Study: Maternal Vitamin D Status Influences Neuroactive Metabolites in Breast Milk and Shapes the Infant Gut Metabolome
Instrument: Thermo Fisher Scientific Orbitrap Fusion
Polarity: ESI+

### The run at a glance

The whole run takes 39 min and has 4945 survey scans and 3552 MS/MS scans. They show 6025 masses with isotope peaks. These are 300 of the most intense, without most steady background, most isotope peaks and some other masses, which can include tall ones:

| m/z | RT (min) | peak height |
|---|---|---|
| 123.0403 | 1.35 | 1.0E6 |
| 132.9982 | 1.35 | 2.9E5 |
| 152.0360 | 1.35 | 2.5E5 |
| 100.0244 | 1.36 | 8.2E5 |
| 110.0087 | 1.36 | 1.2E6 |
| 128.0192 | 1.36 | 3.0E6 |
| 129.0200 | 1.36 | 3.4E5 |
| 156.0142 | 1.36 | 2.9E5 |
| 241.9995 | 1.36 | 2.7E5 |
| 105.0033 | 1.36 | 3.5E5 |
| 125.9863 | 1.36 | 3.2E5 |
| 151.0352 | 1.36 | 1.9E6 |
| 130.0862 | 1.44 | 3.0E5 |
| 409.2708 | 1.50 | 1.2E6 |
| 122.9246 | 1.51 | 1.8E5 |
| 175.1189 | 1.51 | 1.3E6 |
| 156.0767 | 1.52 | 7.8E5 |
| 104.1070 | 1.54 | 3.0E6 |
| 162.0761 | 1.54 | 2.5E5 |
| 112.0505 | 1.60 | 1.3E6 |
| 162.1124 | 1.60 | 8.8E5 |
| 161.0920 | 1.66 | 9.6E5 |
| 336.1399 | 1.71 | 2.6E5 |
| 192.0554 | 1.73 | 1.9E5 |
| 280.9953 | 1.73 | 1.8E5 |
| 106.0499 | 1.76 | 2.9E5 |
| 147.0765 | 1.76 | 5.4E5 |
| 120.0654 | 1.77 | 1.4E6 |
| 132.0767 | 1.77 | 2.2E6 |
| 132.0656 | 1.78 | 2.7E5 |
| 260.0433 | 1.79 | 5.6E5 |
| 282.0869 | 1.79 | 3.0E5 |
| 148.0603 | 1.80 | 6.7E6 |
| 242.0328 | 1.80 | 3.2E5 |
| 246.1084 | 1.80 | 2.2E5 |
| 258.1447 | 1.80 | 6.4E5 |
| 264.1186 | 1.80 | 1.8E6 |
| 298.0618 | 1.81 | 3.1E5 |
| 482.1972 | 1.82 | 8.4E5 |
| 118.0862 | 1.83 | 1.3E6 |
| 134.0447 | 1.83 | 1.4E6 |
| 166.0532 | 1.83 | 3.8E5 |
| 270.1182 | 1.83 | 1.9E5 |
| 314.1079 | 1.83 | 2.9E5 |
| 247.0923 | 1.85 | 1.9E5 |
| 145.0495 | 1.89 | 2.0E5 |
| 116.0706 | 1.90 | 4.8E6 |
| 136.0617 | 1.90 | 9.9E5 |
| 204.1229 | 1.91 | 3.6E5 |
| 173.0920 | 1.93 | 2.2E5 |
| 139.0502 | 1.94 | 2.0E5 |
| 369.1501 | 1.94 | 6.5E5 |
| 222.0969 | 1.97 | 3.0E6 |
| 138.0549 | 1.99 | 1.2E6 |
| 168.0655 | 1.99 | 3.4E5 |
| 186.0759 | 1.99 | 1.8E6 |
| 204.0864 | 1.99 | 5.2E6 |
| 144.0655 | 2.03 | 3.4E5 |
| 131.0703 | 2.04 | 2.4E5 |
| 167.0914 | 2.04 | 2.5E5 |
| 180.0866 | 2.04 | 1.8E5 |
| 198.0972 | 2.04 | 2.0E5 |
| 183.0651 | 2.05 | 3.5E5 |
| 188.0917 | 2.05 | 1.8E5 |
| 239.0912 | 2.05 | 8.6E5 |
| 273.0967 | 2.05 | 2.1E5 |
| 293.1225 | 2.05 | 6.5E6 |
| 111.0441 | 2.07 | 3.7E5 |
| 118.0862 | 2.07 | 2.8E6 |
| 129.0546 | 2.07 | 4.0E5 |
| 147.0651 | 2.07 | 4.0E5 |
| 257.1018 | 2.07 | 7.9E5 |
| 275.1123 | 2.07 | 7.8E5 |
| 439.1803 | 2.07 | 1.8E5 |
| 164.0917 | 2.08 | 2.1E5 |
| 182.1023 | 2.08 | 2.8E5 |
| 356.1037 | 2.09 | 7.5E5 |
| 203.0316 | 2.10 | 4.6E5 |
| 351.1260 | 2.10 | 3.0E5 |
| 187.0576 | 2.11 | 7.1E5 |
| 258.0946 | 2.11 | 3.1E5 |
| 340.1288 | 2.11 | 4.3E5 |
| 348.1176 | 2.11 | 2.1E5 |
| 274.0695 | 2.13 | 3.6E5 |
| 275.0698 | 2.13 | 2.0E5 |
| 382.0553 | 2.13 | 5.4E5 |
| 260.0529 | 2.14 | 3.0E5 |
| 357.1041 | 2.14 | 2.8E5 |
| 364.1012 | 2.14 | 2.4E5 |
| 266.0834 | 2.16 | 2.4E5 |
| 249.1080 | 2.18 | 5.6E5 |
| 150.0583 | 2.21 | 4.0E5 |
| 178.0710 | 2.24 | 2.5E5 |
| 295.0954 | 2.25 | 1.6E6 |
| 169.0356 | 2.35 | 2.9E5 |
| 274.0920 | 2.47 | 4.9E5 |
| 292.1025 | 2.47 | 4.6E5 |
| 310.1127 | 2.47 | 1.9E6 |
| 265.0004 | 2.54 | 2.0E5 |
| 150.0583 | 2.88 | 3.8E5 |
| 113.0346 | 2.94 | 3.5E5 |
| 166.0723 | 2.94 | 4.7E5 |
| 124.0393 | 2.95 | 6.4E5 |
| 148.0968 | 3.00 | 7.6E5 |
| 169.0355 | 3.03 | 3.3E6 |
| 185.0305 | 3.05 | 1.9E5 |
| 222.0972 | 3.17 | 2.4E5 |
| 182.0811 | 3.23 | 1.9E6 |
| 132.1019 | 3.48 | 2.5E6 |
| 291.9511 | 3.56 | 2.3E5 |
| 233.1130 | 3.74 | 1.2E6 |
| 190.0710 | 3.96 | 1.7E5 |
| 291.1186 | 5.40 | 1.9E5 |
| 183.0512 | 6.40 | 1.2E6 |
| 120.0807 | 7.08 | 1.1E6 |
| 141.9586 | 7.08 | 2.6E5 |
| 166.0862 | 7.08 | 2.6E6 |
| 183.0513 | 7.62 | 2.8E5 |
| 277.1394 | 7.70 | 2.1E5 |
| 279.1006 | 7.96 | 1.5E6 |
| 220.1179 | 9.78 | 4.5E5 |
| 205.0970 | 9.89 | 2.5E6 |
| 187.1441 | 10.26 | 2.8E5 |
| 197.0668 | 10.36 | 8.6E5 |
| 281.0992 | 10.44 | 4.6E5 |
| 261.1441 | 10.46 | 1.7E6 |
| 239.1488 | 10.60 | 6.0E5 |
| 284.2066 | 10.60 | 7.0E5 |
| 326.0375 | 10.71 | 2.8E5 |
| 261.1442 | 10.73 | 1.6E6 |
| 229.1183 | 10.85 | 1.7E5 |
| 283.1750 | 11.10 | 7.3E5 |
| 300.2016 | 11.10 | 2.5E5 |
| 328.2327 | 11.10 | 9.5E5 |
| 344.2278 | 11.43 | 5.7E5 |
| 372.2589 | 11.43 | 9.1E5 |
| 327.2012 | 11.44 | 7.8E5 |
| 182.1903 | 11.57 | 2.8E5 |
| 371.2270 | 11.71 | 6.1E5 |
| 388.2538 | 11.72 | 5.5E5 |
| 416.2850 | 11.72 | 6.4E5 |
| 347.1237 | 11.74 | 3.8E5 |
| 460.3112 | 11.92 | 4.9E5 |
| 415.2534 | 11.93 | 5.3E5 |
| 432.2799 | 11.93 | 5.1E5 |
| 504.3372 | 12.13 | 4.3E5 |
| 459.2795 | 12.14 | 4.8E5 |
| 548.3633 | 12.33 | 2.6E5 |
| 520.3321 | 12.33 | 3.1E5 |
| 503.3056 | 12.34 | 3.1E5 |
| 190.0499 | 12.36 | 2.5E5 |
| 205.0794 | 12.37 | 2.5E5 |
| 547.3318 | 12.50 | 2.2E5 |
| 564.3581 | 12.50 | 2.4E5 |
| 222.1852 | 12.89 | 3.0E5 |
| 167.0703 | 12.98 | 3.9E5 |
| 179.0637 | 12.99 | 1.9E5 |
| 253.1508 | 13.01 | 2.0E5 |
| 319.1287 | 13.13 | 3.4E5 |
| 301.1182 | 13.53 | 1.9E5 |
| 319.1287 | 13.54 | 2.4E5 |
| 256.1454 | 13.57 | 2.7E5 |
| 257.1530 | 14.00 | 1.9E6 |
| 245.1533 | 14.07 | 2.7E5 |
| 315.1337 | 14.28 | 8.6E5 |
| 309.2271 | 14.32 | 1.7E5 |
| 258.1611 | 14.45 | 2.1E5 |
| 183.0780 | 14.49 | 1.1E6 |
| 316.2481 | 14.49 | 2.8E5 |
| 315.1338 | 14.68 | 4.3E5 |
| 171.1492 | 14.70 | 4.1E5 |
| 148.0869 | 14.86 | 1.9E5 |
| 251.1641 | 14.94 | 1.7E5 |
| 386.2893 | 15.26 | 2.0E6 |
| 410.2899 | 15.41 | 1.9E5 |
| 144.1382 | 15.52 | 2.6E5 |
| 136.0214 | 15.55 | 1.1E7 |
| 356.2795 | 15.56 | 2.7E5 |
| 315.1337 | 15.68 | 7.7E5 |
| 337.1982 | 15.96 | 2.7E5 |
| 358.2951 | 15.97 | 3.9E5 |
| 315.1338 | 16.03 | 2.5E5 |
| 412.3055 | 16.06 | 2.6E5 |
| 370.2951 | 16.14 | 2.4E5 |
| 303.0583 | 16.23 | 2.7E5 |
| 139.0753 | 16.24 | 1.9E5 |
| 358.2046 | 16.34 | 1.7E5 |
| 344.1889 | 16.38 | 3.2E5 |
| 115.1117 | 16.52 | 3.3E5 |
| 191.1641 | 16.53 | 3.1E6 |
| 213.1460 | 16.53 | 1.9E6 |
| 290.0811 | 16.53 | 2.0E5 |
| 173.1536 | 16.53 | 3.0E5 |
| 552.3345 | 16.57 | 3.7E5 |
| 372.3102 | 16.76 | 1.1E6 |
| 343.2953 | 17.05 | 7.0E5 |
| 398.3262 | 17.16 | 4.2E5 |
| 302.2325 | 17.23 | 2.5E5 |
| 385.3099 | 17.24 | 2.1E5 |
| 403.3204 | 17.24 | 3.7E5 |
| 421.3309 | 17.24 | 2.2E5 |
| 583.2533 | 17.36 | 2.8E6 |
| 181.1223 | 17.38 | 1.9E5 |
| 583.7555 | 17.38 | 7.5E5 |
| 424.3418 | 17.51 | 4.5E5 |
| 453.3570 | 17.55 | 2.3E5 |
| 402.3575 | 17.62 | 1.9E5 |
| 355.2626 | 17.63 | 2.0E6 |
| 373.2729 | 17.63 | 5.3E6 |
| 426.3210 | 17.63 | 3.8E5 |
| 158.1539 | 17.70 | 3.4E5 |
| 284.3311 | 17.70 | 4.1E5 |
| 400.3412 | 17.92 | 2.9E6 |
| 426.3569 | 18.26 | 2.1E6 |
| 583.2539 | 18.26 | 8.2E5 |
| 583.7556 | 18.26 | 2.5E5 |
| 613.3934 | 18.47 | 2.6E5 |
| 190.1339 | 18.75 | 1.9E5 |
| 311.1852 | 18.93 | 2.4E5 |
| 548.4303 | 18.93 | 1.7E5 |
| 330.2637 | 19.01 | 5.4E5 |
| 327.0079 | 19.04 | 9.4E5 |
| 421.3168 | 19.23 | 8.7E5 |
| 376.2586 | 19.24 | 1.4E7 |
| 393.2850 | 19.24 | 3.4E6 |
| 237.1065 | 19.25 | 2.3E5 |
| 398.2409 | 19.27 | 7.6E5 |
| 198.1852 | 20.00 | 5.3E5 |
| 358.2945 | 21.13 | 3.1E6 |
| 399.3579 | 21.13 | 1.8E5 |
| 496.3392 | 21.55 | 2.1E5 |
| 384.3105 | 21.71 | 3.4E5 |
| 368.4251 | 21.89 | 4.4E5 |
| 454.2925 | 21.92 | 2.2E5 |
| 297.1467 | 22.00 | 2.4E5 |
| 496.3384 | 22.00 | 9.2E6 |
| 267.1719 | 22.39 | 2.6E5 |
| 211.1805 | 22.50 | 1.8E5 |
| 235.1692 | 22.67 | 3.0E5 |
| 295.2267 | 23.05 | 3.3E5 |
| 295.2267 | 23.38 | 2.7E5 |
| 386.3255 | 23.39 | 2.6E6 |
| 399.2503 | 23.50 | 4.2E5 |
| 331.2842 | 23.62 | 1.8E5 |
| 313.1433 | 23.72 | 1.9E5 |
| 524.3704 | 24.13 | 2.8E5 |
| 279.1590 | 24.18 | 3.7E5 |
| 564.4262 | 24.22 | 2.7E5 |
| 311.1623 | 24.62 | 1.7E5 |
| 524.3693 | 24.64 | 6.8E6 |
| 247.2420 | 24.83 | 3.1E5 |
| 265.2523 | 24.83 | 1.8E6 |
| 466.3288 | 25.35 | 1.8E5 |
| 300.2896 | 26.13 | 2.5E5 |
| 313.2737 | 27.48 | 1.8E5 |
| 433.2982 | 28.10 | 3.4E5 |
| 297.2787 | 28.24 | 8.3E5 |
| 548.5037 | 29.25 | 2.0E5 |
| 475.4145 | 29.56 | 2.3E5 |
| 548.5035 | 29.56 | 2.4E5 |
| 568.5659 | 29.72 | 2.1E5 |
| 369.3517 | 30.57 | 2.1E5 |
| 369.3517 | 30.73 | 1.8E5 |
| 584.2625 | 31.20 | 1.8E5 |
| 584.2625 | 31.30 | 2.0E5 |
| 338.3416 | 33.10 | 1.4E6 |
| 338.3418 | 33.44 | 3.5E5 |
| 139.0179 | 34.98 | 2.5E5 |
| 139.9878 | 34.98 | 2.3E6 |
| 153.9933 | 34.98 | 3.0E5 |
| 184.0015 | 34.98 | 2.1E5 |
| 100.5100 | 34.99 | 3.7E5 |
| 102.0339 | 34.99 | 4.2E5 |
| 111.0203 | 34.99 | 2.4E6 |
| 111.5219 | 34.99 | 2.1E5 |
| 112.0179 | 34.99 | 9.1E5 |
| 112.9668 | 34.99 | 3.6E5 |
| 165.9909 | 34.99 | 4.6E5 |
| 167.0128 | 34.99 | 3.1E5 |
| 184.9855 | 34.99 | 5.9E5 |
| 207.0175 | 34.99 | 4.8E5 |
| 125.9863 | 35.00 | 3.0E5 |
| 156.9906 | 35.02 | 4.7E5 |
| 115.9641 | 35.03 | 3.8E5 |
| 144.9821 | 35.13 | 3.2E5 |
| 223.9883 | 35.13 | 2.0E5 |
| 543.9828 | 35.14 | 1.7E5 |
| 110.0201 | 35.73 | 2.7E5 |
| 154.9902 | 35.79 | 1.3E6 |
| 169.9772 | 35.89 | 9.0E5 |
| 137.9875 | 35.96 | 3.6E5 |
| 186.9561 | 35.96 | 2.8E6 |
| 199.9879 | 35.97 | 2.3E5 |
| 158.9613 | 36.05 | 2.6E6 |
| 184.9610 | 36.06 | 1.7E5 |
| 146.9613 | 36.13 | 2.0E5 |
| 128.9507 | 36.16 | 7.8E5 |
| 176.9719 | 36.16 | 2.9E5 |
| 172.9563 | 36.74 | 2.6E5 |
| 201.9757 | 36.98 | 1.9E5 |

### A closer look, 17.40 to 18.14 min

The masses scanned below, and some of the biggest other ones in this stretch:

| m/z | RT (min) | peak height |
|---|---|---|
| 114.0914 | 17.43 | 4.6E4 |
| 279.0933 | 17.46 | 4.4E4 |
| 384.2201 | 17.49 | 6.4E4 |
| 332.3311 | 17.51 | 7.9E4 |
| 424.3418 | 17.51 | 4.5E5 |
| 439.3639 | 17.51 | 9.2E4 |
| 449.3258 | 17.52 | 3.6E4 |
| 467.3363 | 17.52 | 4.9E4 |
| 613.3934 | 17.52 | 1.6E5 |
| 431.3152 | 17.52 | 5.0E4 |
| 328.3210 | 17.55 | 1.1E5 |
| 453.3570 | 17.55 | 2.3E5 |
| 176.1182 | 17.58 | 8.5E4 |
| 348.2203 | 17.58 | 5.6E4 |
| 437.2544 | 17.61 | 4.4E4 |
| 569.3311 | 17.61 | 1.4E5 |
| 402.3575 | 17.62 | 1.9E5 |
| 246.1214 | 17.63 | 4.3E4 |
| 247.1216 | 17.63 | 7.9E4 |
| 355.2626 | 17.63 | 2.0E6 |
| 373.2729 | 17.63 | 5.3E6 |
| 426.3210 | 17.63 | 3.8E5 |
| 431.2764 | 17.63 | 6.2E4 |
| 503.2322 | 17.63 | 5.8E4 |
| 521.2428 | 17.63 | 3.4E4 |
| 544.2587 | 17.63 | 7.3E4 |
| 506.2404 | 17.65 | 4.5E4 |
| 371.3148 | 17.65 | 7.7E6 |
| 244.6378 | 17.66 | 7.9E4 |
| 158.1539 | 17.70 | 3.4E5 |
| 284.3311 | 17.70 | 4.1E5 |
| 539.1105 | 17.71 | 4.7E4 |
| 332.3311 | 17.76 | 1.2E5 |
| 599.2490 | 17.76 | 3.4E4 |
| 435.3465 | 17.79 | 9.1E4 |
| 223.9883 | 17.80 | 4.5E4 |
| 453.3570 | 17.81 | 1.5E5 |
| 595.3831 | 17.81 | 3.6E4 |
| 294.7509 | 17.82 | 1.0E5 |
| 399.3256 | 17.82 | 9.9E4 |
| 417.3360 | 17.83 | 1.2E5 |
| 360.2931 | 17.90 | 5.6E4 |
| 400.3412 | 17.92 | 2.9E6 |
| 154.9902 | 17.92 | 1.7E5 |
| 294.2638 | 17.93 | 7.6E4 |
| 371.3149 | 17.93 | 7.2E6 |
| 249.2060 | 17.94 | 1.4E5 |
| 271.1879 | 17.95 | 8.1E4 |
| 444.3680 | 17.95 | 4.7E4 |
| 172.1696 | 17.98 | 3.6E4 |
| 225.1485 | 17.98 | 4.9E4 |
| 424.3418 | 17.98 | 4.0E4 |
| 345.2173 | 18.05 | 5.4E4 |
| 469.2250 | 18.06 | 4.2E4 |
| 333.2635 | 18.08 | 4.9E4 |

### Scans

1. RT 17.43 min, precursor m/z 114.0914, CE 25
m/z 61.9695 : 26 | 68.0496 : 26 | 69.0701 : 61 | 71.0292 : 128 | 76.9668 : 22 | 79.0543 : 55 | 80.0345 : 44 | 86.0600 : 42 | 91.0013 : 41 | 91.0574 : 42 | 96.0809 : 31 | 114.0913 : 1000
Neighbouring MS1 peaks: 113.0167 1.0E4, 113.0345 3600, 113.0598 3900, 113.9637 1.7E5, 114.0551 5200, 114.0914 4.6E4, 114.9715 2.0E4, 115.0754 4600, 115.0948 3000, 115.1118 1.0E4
Ion formula probably C6H12NO+. The spectrum may be mixed.

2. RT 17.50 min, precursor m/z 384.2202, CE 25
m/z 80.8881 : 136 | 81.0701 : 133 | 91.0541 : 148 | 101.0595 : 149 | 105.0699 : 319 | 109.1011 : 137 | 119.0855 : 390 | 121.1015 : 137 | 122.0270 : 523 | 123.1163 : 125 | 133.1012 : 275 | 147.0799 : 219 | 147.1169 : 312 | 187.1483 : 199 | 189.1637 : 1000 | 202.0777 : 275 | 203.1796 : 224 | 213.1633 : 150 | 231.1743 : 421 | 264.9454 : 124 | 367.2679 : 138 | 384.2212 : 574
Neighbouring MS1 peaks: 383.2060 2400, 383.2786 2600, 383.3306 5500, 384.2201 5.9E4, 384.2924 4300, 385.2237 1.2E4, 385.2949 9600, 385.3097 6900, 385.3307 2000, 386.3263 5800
Ion formula probably C20H34NO4S+.
Annotated peaks:
384.2212 = C20H34NO4S+ (precursor)
231.1743 = C16H23O+
213.1633 = C16H21+
203.1796 = C15H23+
189.1637 = C14H21+
187.1483 = C14H19+
147.1169 = C11H15+
147.0799 = C10H11O+
133.1012 = C10H13+
123.1163 = C9H15+
122.0270 = C3H8NO2S+
121.1015 = C9H13+
119.0855 = C9H11+
109.1011 = C8H13+
105.0699 = C8H9+
101.0595 = C5H9O2+
91.0541 = C7H7+
81.0701 = C6H9+

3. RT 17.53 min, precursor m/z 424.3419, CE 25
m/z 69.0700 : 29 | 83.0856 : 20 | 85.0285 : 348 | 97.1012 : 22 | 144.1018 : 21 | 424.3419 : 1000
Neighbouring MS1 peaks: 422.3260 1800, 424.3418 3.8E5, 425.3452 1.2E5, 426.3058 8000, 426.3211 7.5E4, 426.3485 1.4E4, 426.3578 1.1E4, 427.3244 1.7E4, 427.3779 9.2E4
The ion is C25H46NO4+.
Annotated peaks:
424.3419 = C25H46NO4+ (precursor)
144.1018 = C7H14NO2+
97.1012 = C7H13+
85.0285 = C4H5O2+
83.0856 = C6H11+
69.0700 = C5H9+

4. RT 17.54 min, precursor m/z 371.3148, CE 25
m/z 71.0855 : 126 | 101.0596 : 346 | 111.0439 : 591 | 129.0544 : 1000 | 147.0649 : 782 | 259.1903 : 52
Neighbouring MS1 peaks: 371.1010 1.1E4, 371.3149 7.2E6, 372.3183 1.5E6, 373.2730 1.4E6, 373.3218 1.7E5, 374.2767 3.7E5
Putatively Di(2-ethylhexyl) adipate (C22H42O4, [M+H]+): CCCCC(CC)COC(=O)CCCCC(=O)OCC(CC)CCCC A positional isomer or stereoisomer could give the same spectrum.
Annotated peaks:
259.1903 = C14H27O4+ (piece *OC(=O)CCCCC(=O)OCC(CC)CCCC)
147.0649 = C6H11O4+
129.0544 = C6H9O3+
111.0439 = C6H7O2+
101.0596 = C5H9O2+
71.0855 = C5H11+

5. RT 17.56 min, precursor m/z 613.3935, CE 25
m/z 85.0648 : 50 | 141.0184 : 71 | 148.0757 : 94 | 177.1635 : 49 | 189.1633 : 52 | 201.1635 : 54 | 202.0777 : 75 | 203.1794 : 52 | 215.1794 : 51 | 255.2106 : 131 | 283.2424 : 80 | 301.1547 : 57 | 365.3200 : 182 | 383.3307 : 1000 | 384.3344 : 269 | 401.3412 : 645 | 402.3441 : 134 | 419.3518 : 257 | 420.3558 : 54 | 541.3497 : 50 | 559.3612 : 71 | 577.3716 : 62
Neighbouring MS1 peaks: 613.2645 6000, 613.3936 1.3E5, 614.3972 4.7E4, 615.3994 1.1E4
Tentatively cholestane-3,7,12,25-tetrol-3-glucuronide, CC(CCCC(C)(C)O)C1CCC2C3C(O)CC4CC(OC5OC(C(=O)O)C(O)C(O)C5O)CCC4(C)C3CC(O)C12C or a related isomer (C33H56O10, [M+H]+). Likely class: Steroids and steroid derivatives.
Annotated peaks:
577.3716 = C33H53O8+
559.3612 = C33H51O7+
419.3518 = C27H47O3+
401.3412 = C27H45O2+
383.3307 = C27H43O+
283.2424 = C21H31+
255.2106 = C19H27+
215.1794 = C16H23+
203.1794 = C15H23+
201.1635 = C15H21+
189.1633 = C14H21+
177.1635 = C13H21+
141.0184 = C6H5O4+
85.0648 = C5H9O+

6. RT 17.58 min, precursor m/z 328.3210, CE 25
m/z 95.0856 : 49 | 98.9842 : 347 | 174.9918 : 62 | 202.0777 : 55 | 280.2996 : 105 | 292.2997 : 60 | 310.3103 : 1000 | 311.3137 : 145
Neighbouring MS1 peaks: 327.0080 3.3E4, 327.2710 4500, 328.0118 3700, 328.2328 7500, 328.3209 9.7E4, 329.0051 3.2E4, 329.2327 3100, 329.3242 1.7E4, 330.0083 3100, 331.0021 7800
The ion is C20H42NO2+.
Ranked candidates for C20H41NO2 [M+H]+:
0.18 N,N-Dimethylsphingosine, CCCCCCCCCCCCCC=CC(O)C(CO)N(C)C
0.05 NAE 18:0, CCCCCCCCCCCCCCCCCC(=O)NCCO
0.77 other
Annotated peaks:
310.3103 = C20H40NO+
292.2997 = C20H38N+
280.2996 = C19H38N+
95.0856 = C7H11+

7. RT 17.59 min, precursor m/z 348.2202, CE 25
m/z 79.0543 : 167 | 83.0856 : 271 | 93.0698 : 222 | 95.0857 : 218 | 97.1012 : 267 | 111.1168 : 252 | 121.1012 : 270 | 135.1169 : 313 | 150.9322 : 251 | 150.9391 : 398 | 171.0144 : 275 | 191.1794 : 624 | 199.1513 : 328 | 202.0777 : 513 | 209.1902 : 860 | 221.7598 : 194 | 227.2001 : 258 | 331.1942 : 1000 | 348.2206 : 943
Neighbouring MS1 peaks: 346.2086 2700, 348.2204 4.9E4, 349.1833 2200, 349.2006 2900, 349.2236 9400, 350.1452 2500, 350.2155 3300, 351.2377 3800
Ion formula probably C17H34NO4S+.
Annotated peaks:
348.2206 = C17H34NO4S+ (precursor)
331.1942 = C17H31O4S+
227.2001 = C14H27O2+
209.1902 = C14H25O+
199.1513 = C12H23S+
191.1794 = C14H23+
135.1169 = C10H15+
121.1012 = C9H13+
111.1168 = C8H15+
97.1012 = C7H13+
95.0857 = C7H11+
93.0698 = C7H9+
83.0856 = C6H11+
79.0543 = C6H7+

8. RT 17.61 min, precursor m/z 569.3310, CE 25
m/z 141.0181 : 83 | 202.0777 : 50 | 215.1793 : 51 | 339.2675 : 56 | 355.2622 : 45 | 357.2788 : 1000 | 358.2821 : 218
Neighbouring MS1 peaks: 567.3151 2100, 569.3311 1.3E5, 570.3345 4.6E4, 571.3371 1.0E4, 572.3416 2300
Ion C30H49O10+, likely [M+H]+ of C30H48O10; structure open.
Ranked candidates for C30H48O10 [M+H]+:
0.04 CC(CCC(=O)O)C1CCC2C3C(O)CC4CC(OC5OC(C(=O)O)C(O)C(O)C5O)CCC4(C)C3CCC12C
0.03 chenodeoxycholoyl-24-O-(beta-glucuronate), CC(CCC(=O)OC1OC(C(=O)O)C(O)C(O)C1O)C1CCC2C3C(O)CC4CC(O)CCC4(C)C3CCC12C
0.03 hyodeoxycholate 6-O-(beta-glucuronate), CC(CCC(=O)O)C1CCC2C3CC(OC4OC(C(=O)O)C(O)C(O)C4O)C4CC(O)CCC4(C)C3CCC12C
0.90 other
Annotated peaks:
357.2788 = C24H37O2+
355.2622 = C24H35O2+
339.2675 = C24H35O+
215.1793 = C16H23+
141.0181 = C6H5O4+

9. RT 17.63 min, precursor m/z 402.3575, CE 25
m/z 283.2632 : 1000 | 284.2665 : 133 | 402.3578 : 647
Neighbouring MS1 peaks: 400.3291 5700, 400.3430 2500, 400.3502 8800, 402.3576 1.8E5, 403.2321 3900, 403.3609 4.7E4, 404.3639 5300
The ion is C23H48NO4+.
Annotated peaks:
402.3578 = C23H48NO4+ (precursor)
283.2632 = C18H35O2+

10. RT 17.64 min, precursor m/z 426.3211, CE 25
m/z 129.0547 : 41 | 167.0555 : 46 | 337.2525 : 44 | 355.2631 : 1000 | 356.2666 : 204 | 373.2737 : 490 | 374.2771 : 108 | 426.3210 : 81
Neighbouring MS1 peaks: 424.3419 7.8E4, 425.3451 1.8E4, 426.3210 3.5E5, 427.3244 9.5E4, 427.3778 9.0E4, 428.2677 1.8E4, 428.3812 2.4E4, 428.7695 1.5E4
cholic acid, C24H40O5, [M+NH4]+, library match (level 2). SMILES CC(CCC(=O)O)C1CCC2C3C(O)CC4CC(O)CCC4(C)C3CC(O)C12C.
Annotated peaks:
426.3210 = C24H44NO5+ (precursor)
373.2737 = C24H37O3+
355.2631 = C24H35O2+
337.2525 = C24H33O+

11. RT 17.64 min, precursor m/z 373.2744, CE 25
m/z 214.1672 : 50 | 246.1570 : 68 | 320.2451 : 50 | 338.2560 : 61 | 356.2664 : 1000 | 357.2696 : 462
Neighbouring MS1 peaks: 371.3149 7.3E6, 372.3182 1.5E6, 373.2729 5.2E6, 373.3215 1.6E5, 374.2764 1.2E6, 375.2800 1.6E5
Elutes with scan 10, and together they fit one molecule, C24H40O5, as [M+NH4]+ there and [M+H-2H2O]+ here. The ion is then C24H37O3+.

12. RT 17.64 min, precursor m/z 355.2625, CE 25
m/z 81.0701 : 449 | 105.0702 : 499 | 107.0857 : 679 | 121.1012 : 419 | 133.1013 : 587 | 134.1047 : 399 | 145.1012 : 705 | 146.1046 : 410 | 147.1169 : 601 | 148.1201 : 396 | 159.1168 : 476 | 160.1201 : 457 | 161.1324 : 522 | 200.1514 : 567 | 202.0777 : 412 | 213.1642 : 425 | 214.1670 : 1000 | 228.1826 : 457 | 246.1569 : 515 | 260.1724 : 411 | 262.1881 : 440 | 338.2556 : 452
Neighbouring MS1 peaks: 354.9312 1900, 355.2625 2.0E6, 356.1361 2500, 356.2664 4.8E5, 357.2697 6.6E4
Ion formula probably C24H35O2+. Some main peaks are unassigned, so the spectrum may be mixed.

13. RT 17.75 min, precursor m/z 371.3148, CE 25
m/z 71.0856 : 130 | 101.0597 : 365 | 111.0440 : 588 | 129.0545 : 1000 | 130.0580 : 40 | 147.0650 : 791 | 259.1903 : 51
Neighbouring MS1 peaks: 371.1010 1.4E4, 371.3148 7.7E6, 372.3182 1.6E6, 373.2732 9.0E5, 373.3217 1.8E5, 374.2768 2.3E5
[M+H]+ of Di(2-ethylhexyl) adipate (C22H42O4); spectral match. CCC(CCCC)COC(=O)CCCCC(=O)OCC(CC)CCCC Regioisomers cannot be ruled out by MS2.
Annotated peaks:
259.1903 = C14H27O4+ (piece *OC(=O)CCCCC(=O)OCC(CC)CCCC)
147.0650 = C6H11O4+
129.0545 = C6H9O3+
111.0440 = C6H7O2+
101.0597 = C5H9O2+
71.0856 = C5H11+

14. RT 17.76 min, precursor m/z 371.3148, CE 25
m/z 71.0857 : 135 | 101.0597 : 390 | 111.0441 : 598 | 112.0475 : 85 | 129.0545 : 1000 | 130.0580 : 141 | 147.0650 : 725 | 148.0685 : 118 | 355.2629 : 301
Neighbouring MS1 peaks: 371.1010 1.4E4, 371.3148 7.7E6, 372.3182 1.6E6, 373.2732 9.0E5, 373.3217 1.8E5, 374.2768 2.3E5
[M+H]+ of C22H42O4. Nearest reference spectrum Di(2-ethylhexyl) adipate, CCCCC(CC)COC(=O)CCCCC(=O)OCC(CC)CCCC; the fit is partial, so an isomer is as likely.
Annotated peaks:
147.0650 = C6H11O4+
129.0545 = C6H9O3+
111.0441 = C6H7O2+
101.0597 = C5H9O2+
71.0857 = C5H11+

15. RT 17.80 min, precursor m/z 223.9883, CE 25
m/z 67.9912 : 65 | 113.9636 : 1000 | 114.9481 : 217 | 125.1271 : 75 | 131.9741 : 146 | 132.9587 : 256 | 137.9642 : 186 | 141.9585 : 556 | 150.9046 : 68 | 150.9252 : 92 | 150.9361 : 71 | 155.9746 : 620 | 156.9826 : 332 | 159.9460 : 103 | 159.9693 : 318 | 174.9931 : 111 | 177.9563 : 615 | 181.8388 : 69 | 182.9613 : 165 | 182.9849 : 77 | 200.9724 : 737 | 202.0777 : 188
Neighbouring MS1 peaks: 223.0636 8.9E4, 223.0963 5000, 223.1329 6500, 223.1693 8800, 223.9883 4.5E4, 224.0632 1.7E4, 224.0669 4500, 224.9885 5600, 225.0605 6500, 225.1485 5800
Likely inorganic or metal-containing ion.

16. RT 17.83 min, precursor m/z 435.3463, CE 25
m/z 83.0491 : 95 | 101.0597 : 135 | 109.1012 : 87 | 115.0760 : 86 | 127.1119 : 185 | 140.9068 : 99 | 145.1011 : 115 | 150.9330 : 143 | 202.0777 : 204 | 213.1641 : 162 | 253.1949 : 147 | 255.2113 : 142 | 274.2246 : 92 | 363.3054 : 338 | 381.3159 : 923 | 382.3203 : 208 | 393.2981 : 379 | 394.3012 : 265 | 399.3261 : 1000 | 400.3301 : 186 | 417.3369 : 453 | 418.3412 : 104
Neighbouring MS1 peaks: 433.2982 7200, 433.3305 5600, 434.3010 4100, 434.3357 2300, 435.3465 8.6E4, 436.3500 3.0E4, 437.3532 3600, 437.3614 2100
The ion is C27H47O4+.
Annotated peaks:
417.3369 = C27H45O3+
399.3261 = C27H43O2+
381.3159 = C27H41O+
363.3054 = C27H39+
213.1641 = C16H21+
145.1011 = C11H13+
127.1119 = C8H15O+
115.0760 = C6H11O2+
109.1012 = C8H13+
101.0597 = C5H9O2+
83.0491 = C5H7O+

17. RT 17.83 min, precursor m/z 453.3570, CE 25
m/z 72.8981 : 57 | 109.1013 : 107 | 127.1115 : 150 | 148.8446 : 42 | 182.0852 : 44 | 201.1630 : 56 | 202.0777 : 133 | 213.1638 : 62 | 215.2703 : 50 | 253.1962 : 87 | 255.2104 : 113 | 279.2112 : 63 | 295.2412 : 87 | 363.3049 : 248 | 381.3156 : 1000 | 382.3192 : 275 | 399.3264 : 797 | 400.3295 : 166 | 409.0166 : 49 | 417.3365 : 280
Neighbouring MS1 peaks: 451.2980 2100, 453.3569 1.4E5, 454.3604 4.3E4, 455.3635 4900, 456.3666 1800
Tentatively 5beta-cholestane-3alpha,7alpha,12alpha,24,26-pentol, CC(CO)C(O)CCC(C)C1CCC2C3C(O)CC4CC(O)CCC4(C)C3CC(O)C12C or a related isomer (C27H48O5, [M+H]+).
Annotated peaks:
417.3365 = C27H45O3+
399.3264 = C27H43O2+
381.3156 = C27H41O+
363.3049 = C27H39+
213.1638 = C16H21+
201.1630 = C15H21+
127.1115 = C8H15O+
109.1013 = C8H13+

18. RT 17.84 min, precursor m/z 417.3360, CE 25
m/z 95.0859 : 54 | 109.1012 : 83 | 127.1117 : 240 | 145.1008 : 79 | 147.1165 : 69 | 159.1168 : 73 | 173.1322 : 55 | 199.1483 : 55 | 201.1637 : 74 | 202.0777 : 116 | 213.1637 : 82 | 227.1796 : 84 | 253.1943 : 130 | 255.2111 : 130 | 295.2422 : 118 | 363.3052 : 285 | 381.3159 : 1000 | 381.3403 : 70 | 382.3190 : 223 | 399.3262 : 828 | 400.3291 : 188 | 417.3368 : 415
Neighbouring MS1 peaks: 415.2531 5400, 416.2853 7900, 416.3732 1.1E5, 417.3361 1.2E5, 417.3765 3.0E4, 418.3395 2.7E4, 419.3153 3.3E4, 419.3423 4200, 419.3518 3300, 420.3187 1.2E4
Appears at about the same time as scan 17, and together they fit one molecule, C27H48O5, as [M+H]+ there and [M+H-2H2O]+ here. That would make the ion C27H45O3+.
Annotated peaks:
417.3368 = C27H45O3+ (precursor)
399.3262 = C27H43O2+
381.3159 = C27H41O+
363.3052 = C27H39+
255.2111 = C19H27+
227.1796 = C17H23+
213.1637 = C16H21+
201.1637 = C15H21+
199.1483 = C15H19+
173.1322 = C13H17+
159.1168 = C12H15+
147.1165 = C11H15+
145.1008 = C11H13+
127.1117 = C8H15O+
109.1012 = C8H13+
95.0859 = C7H11+

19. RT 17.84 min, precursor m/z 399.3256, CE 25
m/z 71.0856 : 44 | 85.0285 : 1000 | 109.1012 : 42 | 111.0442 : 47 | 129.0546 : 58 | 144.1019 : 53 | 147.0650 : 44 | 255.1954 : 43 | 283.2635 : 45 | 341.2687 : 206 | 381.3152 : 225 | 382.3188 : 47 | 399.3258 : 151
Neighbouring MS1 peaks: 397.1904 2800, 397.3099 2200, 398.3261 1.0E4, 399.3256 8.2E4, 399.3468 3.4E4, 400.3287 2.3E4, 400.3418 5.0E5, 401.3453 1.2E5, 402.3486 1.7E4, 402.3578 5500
Comes out with scan 17, whose fragments include this mass, so it may be a piece broken off in the ion source. Without that clue: Ion formula probably C27H43O2+.
Annotated peaks:
399.3258 = C27H43O2+ (precursor)
381.3152 = C27H41O+
283.2635 = C18H35O2+
111.0442 = C6H7O2+
109.1012 = C8H13+
85.0285 = C4H5O2+
71.0856 = C5H11+

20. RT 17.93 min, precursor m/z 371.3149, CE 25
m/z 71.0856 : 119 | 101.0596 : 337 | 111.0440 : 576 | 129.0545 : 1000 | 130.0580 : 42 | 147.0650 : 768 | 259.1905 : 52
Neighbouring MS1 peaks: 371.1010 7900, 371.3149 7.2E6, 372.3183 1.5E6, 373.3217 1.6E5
Putatively Di(2-ethylhexyl) adipate (C22H42O4, [M+H]+): CCCCC(CC)COC(=O)CCCCC(=O)OCC(CC)CCCC.
Annotated peaks:
259.1905 = C14H27O4+ (piece *OC(=O)CCCCC(=O)OCC(CC)CCCC)
147.0650 = C6H11O4+
129.0545 = C6H9O3+
111.0440 = C6H7O2+
101.0596 = C5H9O2+
71.0856 = C5H11+

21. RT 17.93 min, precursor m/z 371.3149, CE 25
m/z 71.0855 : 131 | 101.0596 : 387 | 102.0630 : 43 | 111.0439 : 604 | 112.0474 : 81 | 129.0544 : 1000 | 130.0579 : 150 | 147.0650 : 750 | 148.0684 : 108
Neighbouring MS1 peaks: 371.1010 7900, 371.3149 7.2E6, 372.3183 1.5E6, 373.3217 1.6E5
Level 2: Di(2-ethylhexyl) adipate | C22H42O4 | [M+H]+ | CCCCC(CC)COC(=O)CCCCC(=O)OCC(CC)CCCC.
Annotated peaks:
147.0650 = C6H11O4+
129.0544 = C6H9O3+
111.0439 = C6H7O2+
101.0596 = C5H9O2+
71.0855 = C5H11+

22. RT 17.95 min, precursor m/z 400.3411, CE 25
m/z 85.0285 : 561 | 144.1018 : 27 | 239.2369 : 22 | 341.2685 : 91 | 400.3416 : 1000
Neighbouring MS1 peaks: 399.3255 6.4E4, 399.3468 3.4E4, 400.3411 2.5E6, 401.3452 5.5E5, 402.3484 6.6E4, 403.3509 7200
Lipid: CAR 16:0 (C23H45NO4, [M+H]+). Branching and the place of the chain on the backbone are not determined.
Annotated peaks:
400.3416 = C23H46NO4+ (precursor)
341.2685 = C20H37O4+
239.2369 = C16H31O+
144.1018 = C7H14NO2+
85.0285 = C4H5O2+

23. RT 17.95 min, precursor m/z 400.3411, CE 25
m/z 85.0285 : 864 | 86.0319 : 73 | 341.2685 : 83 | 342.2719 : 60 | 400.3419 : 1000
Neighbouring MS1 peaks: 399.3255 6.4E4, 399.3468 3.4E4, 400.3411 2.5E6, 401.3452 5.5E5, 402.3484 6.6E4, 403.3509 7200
Lipid: CAR 16:0 (C23H45NO4, [M+H]+). Branching and the place of the chain on the backbone are not determined.
Annotated peaks:
400.3419 = C23H46NO4+ (precursor)
341.2685 = C20H37O4+
85.0285 = C4H5O2+

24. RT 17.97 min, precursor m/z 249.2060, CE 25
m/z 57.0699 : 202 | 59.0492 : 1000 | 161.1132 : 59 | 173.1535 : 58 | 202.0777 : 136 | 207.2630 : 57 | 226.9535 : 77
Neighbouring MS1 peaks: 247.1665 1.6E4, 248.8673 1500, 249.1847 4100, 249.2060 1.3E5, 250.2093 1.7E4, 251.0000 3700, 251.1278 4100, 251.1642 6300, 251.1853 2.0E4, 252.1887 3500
Ion C13H29O4+, likely [M+H]+ of C13H28O4; structure open. Likely class: Organooxygen compounds.
Ranked candidates for C13H28O4 [M+H]+:
0.11 Tri(propylene glycol) butyl ether, CCCCOCC(C)OCC(C)OCC(C)O
0.04 2-[2-(2-butoxypropoxy)propoxy]propan-1-ol, CCCCOC(C)COC(C)COC(C)CO
0.03 3-[3-(3-butoxypropoxy)propoxy]propan-1-ol, CCCCOCCCOCCCOCCCO
0.82 other
Annotated peaks:
173.1535 = C10H21O2+
59.0492 = C3H7O+
57.0699 = C4H9+

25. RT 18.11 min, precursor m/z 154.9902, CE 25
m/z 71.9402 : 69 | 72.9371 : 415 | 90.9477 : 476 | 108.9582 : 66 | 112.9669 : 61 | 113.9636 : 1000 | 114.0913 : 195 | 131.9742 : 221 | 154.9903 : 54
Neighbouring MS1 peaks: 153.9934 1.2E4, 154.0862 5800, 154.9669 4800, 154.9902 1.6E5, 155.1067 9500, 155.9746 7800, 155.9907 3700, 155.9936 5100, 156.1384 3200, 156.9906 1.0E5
Likely inorganic or metal-containing ion.

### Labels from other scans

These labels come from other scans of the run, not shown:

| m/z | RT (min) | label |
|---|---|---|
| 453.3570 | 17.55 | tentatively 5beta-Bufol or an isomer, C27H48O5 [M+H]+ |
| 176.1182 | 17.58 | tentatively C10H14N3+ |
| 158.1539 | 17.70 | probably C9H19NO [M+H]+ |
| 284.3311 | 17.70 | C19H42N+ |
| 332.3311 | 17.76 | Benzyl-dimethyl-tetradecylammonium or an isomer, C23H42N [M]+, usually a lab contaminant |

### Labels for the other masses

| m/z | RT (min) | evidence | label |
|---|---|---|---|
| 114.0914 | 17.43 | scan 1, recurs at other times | tentatively C6H12NO+ (the spectrum may be mixed) (perhaps background, or a peak's tail) |
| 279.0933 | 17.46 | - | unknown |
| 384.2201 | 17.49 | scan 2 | tentatively C20H34NO4S+ |
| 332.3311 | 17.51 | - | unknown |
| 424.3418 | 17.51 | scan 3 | C25H46NO4+ |
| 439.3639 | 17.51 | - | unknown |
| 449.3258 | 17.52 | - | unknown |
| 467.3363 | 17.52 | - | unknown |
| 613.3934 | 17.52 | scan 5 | tentatively cholestane-3,7,12,25-tetrol-3-glucuronide or an isomer, C33H56O10 [M+H]+ |
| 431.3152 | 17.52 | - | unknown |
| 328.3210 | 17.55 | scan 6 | C20H42NO2+ |
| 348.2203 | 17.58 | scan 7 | tentatively C17H34NO4S+ |
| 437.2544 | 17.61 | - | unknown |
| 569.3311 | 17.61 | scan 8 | probably C30H48O10 [M+H]+ |
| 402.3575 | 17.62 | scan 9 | C23H48NO4+ |
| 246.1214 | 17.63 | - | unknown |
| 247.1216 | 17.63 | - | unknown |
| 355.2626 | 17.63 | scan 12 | tentatively C24H35O2+ (the spectrum may be mixed) |
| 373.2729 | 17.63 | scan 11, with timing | probably [M+H-2H2O]+ of the molecule that gives 426.3210 (putatively cholic acid) |
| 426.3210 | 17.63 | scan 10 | putatively cholic acid, C24H40O5 [M+NH4]+ |
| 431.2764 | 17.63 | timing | probably [M+Na]+ of the molecule that gives 426.3210 (putatively cholic acid) |
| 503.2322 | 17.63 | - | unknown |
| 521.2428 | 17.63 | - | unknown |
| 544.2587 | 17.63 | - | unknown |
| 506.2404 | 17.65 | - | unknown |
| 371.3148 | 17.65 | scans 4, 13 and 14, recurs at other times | putatively Di(2-ethylhexyl) adipate, C22H42O4 [M+H]+, usually a lab contaminant (perhaps background, or a peak's tail) |
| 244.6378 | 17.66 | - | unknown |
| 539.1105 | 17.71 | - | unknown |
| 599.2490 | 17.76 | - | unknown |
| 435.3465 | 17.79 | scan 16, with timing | probably [M+H-H2O]+ of the molecule that gives 453.3570 (C27H48O5) |
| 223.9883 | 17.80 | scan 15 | probably an inorganic or metal-containing ion |
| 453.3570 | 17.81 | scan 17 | tentatively 5beta-cholestane-3alpha,7alpha,12alpha,24,26-pentol or an isomer, C27H48O5 [M+H]+ |
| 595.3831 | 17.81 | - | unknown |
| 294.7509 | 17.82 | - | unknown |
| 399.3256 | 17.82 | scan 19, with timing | C27H43O2+, probably an in-source fragment of the molecule that gives 453.3570 (C27H48O5) |
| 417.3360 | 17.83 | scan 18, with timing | probably [M+H-2H2O]+ of the molecule that gives 453.3570 (C27H48O5) |
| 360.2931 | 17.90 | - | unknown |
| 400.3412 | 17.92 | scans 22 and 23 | CAR 16:0, C23H45NO4 [M+H]+ |
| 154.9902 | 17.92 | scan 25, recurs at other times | probably an inorganic or metal-containing ion (perhaps background, or a peak's tail) |
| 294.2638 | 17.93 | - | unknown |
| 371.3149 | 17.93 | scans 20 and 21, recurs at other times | putatively Di(2-ethylhexyl) adipate, C22H42O4 [M+H]+, usually a lab contaminant (perhaps background, or a peak's tail) |
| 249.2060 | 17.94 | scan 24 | probably C13H28O4 [M+H]+ |
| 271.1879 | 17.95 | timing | probably [M+Na]+ of the molecule that gives 249.2060 (C13H28O4) |
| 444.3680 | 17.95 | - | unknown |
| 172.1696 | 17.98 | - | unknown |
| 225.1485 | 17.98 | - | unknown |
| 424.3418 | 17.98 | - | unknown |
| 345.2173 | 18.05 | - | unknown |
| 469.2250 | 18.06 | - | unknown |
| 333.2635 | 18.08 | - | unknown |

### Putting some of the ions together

- At 17.63 min, 3 masses probably come from one molecule, putatively cholic acid (C24H40O5): 426.3210 [M+NH4]+, 431.2764 [M+Na]+ and 373.2729 [M+H-2H2O]+.
- At 17.81 min, 4 masses probably come from one molecule, tentatively 5beta-cholestane-3alpha,7alpha,12alpha,24,26-pentol or an isomer (C27H48O5): 453.3570 [M+H]+, 435.3465 [M+H-H2O]+, 417.3360 [M+H-2H2O]+ and 399.3256 fragment.
- At 17.94 min, 2 masses probably come from one molecule, C13H28O4: 249.2060 [M+H]+ and 271.1879 [M+Na]+.